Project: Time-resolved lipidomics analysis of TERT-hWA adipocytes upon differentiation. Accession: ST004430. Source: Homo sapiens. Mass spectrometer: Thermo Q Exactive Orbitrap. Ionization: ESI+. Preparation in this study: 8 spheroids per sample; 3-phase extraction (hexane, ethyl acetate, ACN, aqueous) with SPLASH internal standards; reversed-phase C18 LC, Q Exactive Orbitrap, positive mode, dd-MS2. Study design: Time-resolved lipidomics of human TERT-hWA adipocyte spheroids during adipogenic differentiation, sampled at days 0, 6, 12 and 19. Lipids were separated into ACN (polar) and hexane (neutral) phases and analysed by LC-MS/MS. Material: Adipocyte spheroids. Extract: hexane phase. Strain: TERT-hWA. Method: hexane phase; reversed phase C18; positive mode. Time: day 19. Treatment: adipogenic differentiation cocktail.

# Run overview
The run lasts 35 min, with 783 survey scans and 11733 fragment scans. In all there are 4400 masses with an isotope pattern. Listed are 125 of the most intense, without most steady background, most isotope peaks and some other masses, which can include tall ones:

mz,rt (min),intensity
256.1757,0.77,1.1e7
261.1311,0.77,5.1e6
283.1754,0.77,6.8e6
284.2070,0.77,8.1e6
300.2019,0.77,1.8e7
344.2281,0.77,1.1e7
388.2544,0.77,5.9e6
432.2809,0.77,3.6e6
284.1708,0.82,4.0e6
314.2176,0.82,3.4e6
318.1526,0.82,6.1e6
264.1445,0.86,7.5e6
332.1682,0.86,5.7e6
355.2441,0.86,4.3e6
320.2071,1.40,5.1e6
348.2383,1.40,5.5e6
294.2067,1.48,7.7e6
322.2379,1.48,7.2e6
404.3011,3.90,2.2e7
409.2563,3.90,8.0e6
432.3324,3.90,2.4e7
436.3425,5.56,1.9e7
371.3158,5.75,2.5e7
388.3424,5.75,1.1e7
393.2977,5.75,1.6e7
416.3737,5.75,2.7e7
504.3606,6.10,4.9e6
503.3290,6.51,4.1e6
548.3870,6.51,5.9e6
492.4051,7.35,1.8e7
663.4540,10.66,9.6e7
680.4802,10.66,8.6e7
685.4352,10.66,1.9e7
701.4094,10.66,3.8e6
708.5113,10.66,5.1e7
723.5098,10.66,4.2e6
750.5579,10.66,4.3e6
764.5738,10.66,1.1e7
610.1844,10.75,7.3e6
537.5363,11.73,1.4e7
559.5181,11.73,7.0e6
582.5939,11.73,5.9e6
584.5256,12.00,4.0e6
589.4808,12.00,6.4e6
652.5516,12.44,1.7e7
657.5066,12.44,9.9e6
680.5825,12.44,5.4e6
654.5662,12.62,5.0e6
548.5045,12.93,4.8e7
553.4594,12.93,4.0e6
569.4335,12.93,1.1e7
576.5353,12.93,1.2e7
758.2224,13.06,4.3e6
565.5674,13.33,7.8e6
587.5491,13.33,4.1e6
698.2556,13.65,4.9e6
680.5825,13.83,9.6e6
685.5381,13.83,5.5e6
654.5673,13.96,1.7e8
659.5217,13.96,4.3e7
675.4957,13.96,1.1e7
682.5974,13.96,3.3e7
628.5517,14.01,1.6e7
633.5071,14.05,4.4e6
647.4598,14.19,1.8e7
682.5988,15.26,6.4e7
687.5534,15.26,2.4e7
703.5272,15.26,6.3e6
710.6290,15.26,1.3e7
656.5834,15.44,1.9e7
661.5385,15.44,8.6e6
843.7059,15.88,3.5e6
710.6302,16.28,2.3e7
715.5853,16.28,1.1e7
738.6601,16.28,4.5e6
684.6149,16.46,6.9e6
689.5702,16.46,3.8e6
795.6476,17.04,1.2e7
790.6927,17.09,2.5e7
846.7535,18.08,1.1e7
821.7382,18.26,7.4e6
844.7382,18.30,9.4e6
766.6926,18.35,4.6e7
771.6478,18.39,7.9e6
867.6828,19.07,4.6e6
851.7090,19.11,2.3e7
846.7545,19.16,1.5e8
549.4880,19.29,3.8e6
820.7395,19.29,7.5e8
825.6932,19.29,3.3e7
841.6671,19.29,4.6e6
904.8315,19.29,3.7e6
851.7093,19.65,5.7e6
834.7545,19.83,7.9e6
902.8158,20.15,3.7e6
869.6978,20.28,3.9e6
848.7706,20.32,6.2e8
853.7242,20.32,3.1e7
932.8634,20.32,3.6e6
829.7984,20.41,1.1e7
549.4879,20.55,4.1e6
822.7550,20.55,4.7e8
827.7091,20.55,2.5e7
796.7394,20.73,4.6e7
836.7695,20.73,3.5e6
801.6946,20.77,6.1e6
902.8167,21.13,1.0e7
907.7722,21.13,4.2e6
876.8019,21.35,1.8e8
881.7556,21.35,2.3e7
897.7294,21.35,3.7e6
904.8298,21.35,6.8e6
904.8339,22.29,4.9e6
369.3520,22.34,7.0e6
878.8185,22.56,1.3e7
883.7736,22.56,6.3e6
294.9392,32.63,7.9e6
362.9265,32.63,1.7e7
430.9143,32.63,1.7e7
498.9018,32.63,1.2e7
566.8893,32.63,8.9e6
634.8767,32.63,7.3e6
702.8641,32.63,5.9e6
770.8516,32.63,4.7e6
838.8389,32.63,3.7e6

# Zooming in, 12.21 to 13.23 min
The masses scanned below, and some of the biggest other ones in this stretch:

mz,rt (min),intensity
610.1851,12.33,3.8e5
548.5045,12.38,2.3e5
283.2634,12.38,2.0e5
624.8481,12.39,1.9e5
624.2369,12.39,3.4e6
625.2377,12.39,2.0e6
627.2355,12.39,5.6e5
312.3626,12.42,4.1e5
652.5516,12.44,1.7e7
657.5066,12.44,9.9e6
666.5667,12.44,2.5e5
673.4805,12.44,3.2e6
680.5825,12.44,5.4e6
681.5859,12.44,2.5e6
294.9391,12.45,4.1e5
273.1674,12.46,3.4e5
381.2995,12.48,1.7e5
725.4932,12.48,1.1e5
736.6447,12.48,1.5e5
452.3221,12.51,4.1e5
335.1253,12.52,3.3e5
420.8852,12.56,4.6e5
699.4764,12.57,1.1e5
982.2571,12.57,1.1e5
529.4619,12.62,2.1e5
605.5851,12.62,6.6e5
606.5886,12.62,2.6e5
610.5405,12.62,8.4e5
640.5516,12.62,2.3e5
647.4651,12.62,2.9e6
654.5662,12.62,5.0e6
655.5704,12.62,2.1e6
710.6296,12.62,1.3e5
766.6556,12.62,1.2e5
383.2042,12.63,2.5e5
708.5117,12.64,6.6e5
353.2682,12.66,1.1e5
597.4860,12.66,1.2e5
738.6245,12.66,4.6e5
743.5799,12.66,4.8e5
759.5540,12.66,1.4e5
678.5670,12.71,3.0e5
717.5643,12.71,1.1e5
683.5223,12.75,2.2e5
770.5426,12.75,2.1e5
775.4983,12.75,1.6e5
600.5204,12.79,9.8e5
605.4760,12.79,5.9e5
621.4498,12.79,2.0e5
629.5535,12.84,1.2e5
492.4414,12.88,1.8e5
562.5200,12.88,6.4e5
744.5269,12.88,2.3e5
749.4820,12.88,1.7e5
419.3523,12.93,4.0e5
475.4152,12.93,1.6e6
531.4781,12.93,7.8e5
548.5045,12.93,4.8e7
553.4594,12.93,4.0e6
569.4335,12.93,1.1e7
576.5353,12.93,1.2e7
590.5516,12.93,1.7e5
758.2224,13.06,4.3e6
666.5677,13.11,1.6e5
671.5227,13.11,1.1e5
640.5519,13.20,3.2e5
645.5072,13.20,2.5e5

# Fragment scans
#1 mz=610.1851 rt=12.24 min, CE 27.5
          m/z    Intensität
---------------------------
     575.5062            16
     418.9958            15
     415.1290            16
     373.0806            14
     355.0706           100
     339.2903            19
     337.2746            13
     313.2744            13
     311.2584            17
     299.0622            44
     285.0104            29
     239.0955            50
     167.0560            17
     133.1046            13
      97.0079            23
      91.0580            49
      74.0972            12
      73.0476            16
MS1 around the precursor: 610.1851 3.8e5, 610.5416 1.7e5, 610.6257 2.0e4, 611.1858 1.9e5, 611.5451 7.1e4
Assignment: Likely siloxane background ion.

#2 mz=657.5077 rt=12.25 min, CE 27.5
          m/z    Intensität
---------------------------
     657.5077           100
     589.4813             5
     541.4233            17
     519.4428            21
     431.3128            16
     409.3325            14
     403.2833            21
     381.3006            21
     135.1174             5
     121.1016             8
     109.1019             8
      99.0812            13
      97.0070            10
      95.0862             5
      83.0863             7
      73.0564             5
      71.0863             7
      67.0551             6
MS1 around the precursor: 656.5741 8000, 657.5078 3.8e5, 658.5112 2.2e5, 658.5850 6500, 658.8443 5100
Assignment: Fragment formulas: 519.4428 C33H59O4+, 403.2833 C23H40NaO4+. Ion formula probably C39H70NaO6+.

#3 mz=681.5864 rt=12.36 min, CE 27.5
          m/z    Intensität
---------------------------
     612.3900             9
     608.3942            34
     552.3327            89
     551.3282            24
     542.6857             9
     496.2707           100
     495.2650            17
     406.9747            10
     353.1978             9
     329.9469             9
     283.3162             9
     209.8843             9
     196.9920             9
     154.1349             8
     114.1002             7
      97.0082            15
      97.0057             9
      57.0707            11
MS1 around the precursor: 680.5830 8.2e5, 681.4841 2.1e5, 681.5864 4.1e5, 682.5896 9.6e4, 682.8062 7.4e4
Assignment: Fragments with one fitting formula: 154.1349 C8H16N3+, 57.0707 C4H9+. No confident formula. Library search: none.

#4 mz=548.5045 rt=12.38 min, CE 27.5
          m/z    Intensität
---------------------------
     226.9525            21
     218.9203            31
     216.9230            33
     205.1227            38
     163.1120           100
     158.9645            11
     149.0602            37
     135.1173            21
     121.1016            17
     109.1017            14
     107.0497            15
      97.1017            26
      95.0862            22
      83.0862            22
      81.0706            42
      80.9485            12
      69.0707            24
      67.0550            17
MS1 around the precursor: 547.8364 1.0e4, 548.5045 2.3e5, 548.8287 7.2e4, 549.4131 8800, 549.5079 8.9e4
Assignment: [M+NH4]+ of C35H62O3; a weak lead is Irganox 1076, CCCCCCCCCCCCCCCCCCOC(=O)CCc1cc(C(C)(C)C)c(O)c(C(C)(C)C)c1 or something close to it. Likely class: Fatty Acyls. This scan alone may not settle the call.

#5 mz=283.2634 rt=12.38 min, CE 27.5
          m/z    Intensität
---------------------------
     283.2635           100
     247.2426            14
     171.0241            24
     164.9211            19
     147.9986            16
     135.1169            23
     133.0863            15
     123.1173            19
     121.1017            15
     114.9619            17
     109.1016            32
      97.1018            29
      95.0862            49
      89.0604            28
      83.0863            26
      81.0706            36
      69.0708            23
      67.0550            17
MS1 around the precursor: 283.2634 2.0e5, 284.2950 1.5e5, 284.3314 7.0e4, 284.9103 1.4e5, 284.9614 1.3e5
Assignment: Mass differences fit 2 H2O to 247.2426. Fragments: 109.1016 C8H13+, 97.1018 C7H13+, 95.0862 C7H11+, 83.0863 C6H11+, 81.0706 C6H9+, 69.0708 C5H9+. Ion C18H35O2+, likely [M+H]+ of C18H34O2; structure open.

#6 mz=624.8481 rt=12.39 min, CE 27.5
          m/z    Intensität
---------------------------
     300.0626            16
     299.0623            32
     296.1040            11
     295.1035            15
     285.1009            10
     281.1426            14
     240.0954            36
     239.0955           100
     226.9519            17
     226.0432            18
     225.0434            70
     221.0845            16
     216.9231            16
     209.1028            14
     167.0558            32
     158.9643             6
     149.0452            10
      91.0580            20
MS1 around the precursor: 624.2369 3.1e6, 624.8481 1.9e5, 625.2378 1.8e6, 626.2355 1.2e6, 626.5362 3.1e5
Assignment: Likely inorganic or metal-containing ion. This scan alone may not settle the call. The spectrum may be mixed.

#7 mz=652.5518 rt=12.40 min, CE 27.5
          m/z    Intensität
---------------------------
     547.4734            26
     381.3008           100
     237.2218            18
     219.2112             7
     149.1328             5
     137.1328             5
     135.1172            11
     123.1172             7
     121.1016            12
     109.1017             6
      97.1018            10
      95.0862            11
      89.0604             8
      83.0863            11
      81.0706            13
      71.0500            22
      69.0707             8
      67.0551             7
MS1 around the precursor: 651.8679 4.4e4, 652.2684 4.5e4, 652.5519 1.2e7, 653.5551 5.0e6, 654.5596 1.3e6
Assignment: Appears at about the same time as scan 2, and the two masses fit one molecule, C39H70O6, as [M+Na]+ there and [M+NH4]+ here. The ion is then C39H74NO6+.

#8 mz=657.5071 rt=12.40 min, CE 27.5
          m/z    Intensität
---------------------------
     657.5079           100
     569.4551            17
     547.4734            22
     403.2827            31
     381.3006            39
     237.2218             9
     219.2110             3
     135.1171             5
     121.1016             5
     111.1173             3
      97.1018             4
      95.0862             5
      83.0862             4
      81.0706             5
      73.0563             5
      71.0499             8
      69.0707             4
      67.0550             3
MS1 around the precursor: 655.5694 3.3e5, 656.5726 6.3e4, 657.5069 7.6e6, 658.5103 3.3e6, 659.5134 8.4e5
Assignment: Peaks explained: 403.2827 C23H40NaO4+, 381.3006 C23H41O4+. Ion formula probably C39H70NaO6+.

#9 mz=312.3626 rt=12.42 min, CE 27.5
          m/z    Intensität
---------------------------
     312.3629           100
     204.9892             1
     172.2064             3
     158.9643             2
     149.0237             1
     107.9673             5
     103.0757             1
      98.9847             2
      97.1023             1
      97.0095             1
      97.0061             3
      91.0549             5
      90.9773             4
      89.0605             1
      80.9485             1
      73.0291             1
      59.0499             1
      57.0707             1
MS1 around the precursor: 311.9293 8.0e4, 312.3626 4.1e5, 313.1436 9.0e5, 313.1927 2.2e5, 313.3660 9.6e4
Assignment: Ion formula probably C21H46N+. This spectrum alone may not be enough to confirm it.

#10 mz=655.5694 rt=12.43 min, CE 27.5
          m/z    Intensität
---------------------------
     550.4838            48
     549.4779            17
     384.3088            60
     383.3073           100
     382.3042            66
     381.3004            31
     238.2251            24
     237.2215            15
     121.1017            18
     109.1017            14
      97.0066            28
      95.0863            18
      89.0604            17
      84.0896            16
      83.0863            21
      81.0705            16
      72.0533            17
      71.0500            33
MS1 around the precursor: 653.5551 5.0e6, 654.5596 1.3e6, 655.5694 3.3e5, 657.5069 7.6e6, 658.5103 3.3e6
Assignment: Fragments with one fitting formula: 121.1017 C9H13+, 95.0863 C7H11+, 89.0604 C4H9O2+, 83.0863 C6H11+, 71.0500 C4H7O+. Commonly read as 89.0604 (polyethylene glycol unit), though other structures fit. No confident formula. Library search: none.

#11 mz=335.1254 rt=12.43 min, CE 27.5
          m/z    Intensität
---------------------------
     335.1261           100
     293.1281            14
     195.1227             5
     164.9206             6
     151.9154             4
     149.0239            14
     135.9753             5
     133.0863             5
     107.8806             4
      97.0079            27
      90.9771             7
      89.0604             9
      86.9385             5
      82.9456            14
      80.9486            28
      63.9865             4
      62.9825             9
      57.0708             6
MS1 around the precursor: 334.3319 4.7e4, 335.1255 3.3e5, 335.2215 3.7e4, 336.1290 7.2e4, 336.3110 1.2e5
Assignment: The ion is C19H20NaO4+. Another ion of the same compound would help confirm this.

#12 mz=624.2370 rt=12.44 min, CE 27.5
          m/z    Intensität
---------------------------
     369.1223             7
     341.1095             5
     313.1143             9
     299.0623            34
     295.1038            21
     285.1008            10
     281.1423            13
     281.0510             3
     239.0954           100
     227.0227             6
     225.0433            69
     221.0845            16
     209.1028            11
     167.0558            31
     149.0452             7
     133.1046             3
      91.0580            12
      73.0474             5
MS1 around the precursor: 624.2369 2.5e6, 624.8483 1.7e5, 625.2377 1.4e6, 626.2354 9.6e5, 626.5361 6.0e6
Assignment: Likely siloxane background ion.

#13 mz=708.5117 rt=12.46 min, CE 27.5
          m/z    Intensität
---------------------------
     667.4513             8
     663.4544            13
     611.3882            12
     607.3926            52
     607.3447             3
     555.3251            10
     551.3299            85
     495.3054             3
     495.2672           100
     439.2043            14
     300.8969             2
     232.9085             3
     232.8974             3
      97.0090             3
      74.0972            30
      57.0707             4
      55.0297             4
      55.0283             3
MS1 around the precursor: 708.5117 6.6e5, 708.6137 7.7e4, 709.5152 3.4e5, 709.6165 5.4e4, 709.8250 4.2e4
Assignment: Mass differences fit C2H7N to 663.4544. Fragments with one fitting formula: 74.0972 C4H12N+. No confident formula. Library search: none.

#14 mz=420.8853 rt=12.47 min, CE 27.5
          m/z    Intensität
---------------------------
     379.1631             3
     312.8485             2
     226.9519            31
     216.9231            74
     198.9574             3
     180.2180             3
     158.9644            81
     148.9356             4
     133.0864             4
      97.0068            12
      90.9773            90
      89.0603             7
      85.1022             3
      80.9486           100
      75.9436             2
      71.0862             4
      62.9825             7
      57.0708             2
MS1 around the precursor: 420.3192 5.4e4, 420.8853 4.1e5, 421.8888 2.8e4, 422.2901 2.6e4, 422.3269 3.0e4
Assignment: Likely inorganic or metal-containing ion.

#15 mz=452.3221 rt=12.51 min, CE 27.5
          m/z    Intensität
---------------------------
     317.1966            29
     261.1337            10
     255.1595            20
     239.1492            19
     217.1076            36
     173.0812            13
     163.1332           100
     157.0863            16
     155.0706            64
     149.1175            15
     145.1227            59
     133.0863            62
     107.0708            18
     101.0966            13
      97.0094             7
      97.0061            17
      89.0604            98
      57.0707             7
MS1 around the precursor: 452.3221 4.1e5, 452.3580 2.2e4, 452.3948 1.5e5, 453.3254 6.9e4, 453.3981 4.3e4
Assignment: Fragments: 163.1332 C8H19O3+, 89.0604 C4H9O2+. Likely Bis[2-(2-butoxyethoxy)ethyl] hexandioate, CCCCOCCOCCOC(=O)CCCCC(=O)OCCOCCOCCCC (C22H42O8, [M+NH4]+).
Structure candidates for C22H42O8 [M+NH4]+, most likely first:
- Bis[2-(2-butoxyethoxy)ethyl] hexandioate, CCCCOCCOCCOC(=O)CCCCC(=O)OCCOCCOCCCC: 0.71
- other: 0.29

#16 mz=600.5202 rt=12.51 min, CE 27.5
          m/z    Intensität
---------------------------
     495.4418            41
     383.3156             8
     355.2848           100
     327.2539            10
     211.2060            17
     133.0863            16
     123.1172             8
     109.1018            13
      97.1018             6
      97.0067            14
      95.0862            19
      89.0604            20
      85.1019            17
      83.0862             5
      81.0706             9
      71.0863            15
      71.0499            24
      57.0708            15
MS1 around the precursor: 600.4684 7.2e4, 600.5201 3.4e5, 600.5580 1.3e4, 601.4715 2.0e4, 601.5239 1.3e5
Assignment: Fragments: 495.4418 C31H59O4+, 355.2848 C21H39O4+, 71.0499 C4H7O+. Ion C35H70NO6+, likely [M+NH4]+ of C35H66O6; structure open. Likely class: Glycerolipids.

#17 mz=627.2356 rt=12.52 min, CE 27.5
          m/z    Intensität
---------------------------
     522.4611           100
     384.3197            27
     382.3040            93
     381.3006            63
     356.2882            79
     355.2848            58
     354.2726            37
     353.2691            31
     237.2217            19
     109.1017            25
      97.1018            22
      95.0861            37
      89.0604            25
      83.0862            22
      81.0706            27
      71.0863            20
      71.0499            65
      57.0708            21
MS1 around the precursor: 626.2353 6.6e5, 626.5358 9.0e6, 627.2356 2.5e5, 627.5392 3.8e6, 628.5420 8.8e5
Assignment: Fragments with one fitting formula: 109.1017 C8H13+, 95.0861 C7H11+, 89.0604 C4H9O2+, 81.0706 C6H9+, 71.0499 C4H7O+. Commonly read as 89.0604 (polyethylene glycol unit), though other structures fit. No confident formula. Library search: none. The spectrum may be mixed.

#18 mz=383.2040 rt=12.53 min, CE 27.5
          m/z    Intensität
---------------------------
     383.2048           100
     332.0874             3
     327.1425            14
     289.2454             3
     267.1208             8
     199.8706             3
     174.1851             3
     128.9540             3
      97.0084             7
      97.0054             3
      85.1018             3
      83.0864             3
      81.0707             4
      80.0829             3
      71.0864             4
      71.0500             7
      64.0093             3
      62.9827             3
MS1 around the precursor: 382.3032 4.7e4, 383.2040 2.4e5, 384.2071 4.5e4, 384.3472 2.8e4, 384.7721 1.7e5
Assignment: Mass differences fit C4H8 to 327.1425. Peaks explained: 327.1425 C14H24NaO7+, 267.1208 C12H20NaO5+. Tentatively Tributyl citrate, CCCCOC(=O)CC(O)(CC(=O)OCCCC)C(=O)OCCCC (C18H32O7, [M+Na]+).
Structure candidates for C18H32O7 [M+Na]+, most likely first:
- Tributyl citrate, CCCCOC(=O)CC(O)(CC(=O)OCCCC)C(=O)OCCCC: 0.67
- other: 0.33

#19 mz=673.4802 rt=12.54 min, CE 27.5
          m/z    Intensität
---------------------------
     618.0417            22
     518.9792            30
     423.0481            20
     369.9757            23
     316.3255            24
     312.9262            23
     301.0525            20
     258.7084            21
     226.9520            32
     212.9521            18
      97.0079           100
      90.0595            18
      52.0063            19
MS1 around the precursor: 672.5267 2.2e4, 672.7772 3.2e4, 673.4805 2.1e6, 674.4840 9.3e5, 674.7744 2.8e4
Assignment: This mass peaks at the same time as that of scan 2, and the two masses fit one molecule, C39H70O6, as [M+Na]+ there and [M+K]+ here. The ion is then C39H70KO6+.

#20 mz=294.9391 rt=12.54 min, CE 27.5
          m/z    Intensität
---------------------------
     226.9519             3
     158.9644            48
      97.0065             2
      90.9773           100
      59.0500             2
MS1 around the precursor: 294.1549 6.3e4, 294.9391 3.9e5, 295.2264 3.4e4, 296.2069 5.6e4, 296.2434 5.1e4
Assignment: Likely salt cluster ion.

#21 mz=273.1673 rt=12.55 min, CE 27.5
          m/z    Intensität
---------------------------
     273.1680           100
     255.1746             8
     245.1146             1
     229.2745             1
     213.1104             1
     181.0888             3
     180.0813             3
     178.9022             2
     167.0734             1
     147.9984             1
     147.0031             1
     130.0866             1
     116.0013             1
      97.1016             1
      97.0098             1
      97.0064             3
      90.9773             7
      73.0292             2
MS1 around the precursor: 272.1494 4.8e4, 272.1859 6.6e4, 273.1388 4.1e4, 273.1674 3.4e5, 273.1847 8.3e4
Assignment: The ion is C12H26NaO5+. Another ion of the same compound would help confirm this.

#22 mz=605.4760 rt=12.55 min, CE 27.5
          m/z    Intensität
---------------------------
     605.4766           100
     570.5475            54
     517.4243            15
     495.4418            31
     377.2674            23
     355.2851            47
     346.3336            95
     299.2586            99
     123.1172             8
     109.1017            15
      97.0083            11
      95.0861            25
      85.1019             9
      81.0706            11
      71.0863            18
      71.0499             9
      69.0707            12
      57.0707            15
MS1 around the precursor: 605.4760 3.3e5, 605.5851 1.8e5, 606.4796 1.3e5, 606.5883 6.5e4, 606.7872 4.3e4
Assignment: Comes out with scan 16, and together they fit one molecule, C35H66O6, as [M+NH4]+ there and [M+Na]+ here. The ion is then C35H66NaO6+.

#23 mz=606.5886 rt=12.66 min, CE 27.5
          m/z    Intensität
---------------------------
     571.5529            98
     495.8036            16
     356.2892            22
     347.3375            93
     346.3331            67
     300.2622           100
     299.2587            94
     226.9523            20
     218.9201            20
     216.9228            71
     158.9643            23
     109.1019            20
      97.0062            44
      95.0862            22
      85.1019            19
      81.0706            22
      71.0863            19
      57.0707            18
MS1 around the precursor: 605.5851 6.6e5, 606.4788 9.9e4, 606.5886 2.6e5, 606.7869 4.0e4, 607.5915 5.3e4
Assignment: Mass differences fit H2O + NH3 to 571.5529. Fragments with one fitting formula: 109.1019 C8H13+, 95.0862 C7H11+, 85.1019 C6H13+, 81.0706 C6H9+, 71.0863 C5H11+. No confident formula. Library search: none.

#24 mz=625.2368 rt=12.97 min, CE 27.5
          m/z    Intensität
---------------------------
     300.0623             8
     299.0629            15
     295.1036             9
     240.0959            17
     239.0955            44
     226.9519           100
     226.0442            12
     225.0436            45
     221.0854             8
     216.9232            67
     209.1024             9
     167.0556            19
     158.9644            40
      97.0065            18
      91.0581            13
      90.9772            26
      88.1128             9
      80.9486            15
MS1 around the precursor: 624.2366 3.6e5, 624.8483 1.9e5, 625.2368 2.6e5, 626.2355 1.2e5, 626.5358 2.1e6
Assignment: Fragments with one fitting formula: 88.1128 C5H14N+. No confident formula. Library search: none.

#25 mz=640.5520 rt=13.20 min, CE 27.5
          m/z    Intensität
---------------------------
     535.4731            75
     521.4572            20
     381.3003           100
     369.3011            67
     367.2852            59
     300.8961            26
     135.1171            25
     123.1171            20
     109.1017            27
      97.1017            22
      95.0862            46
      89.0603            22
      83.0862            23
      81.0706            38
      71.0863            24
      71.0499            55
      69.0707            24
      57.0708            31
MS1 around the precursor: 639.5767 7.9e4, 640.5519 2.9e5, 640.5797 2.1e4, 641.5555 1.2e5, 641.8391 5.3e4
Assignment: Assigned ions: 535.4731 C34H63O4+, 381.3003 C23H41O4+, 369.3011 C22H41O4+. Ion formula probably C38H74NO6+.

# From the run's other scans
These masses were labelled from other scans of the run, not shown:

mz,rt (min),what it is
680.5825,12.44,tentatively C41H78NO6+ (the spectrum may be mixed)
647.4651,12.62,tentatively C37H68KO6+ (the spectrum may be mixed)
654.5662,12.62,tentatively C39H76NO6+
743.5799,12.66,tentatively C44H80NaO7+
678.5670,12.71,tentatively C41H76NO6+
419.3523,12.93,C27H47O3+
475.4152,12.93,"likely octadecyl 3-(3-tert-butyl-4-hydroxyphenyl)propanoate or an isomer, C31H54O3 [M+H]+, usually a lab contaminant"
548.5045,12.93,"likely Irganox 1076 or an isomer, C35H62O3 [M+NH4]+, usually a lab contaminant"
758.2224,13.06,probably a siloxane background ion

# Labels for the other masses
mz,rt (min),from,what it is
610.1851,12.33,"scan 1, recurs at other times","probably a siloxane background ion (perhaps background, or a peak's tail)"
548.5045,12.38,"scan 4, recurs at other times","tentatively Irganox 1076 or an isomer, C35H62O3 [M+NH4]+, usually a lab contaminant (perhaps background, or a peak's tail)"
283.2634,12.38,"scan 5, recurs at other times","probably C18H34O2 [M+H]+ (perhaps background, or a peak's tail)"
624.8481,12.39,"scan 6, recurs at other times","probably an inorganic or metal-containing ion (perhaps background, or a peak's tail)"
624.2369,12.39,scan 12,probably a siloxane background ion
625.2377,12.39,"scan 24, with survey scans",probably an isotope peak of 624.2369
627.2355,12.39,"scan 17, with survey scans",probably an isotope peak of 624.2369
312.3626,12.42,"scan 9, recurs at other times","tentatively C21H46N+ (perhaps background, or a peak's tail)"
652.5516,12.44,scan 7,"tentatively C39H74NO6+, which with 657.5066, 673.4805 and 381.2995 fits [M+NH4]+ of C39H70O6"
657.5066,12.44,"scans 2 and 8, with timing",probably [M+Na]+ of the molecule that gives 652.5516 (tentatively C39H70O6)
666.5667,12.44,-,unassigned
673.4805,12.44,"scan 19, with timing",probably [M+K]+ of the molecule that gives 652.5516 (tentatively C39H70O6)
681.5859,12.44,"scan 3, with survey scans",probably an isotope peak of 680.5825
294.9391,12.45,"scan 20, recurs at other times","probably a salt cluster ion (perhaps background, or a peak's tail)"
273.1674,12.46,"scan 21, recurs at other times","probably C12H26NaO5+ (perhaps background, or a peak's tail)"
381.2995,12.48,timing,probably an in-source fragment of the molecule that gives 652.5516 (tentatively C39H70O6)
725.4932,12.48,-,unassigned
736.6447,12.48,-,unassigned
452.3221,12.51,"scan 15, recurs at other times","likely Bis[2-(2-butoxyethoxy)ethyl] hexandioate, C22H42O8 [M+NH4]+, usually a lab contaminant (perhaps background, or a peak's tail)"
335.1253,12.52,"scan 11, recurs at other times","probably C19H20NaO4+ (perhaps background, or a peak's tail)"
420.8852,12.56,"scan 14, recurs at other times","probably an inorganic or metal-containing ion (perhaps background, or a peak's tail)"
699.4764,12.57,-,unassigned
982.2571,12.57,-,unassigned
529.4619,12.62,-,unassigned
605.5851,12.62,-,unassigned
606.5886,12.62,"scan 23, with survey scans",probably an isotope peak of 605.5851
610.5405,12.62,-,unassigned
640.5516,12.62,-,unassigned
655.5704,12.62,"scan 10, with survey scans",probably an isotope peak of 654.5662
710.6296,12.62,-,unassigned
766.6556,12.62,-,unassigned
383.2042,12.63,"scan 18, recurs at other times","tentatively Tributyl citrate, C18H32O7 [M+Na]+, usually a lab contaminant (perhaps background, or a peak's tail)"
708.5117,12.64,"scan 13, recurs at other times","unassigned (perhaps background, or a peak's tail)"
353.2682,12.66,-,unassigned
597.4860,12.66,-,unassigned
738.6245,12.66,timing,probably [M+NH4]+ of the molecule that gives 743.5799 (tentatively C44H80O7)
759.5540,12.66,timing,probably [M+K]+ of the molecule that gives 743.5799 (tentatively C44H80O7)
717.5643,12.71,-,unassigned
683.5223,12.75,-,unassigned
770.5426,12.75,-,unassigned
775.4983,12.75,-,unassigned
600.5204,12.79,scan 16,probably C35H66O6 [M+NH4]+
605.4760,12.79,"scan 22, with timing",probably [M+Na]+ of the molecule that gives 600.5204 (C35H66O6)
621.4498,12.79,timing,probably [M+K]+ of the molecule that gives 600.5204 (C35H66O6)
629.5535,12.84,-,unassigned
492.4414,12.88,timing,"probably [M+NH4]+ of the molecule that gives 475.4152 (C31H54O3), usually a lab contaminant"
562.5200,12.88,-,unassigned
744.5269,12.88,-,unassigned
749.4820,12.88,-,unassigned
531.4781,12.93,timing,"probably [M+H]+ of the molecule that gives 548.5045 (likely Irganox 1076 or an isomer), usually a lab contaminant"
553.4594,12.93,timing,"probably [M+Na]+ of the molecule that gives 548.5045 (likely Irganox 1076 or an isomer), usually a lab contaminant"
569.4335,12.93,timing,"probably [M+K]+ of the molecule that gives 548.5045 (likely Irganox 1076 or an isomer), usually a lab contaminant"
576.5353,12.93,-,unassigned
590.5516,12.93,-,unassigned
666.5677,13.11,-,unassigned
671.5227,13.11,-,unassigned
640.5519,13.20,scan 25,tentatively C38H74NO6+
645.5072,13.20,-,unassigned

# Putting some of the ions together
- At 12.44 min, 4 masses probably come from one molecule, C39H70O6: 652.5516 [M+NH4]+, 657.5066 [M+Na]+, 673.4805 [M+K]+ and 381.2995 fragment.
- At 12.66 min, 3 masses probably come from one molecule, C44H80O7: 743.5799 [M+Na]+, 738.6245 [M+NH4]+ and 759.5540 [M+K]+.
- At 12.79 min, 3 masses probably come from one molecule, C35H66O6: 600.5204 [M+NH4]+, 605.4760 [M+Na]+ and 621.4498 [M+K]+.
- At 12.93 min, 4 masses probably come from one molecule, likely Irganox 1076 or an isomer (C35H62O3), usually a lab contaminant: 548.5045 [M+NH4]+, 531.4781 [M+H]+, 553.4594 [M+Na]+ and 569.4335 [M+K]+.
- At 12.93 min, 2 masses probably come from one molecule, likely octadecyl 3-(3-tert-butyl-4-hydroxyphenyl)propanoate or an isomer (C31H54O3), usually a lab contaminant: 475.4152 [M+H]+ and 492.4414 [M+NH4]+.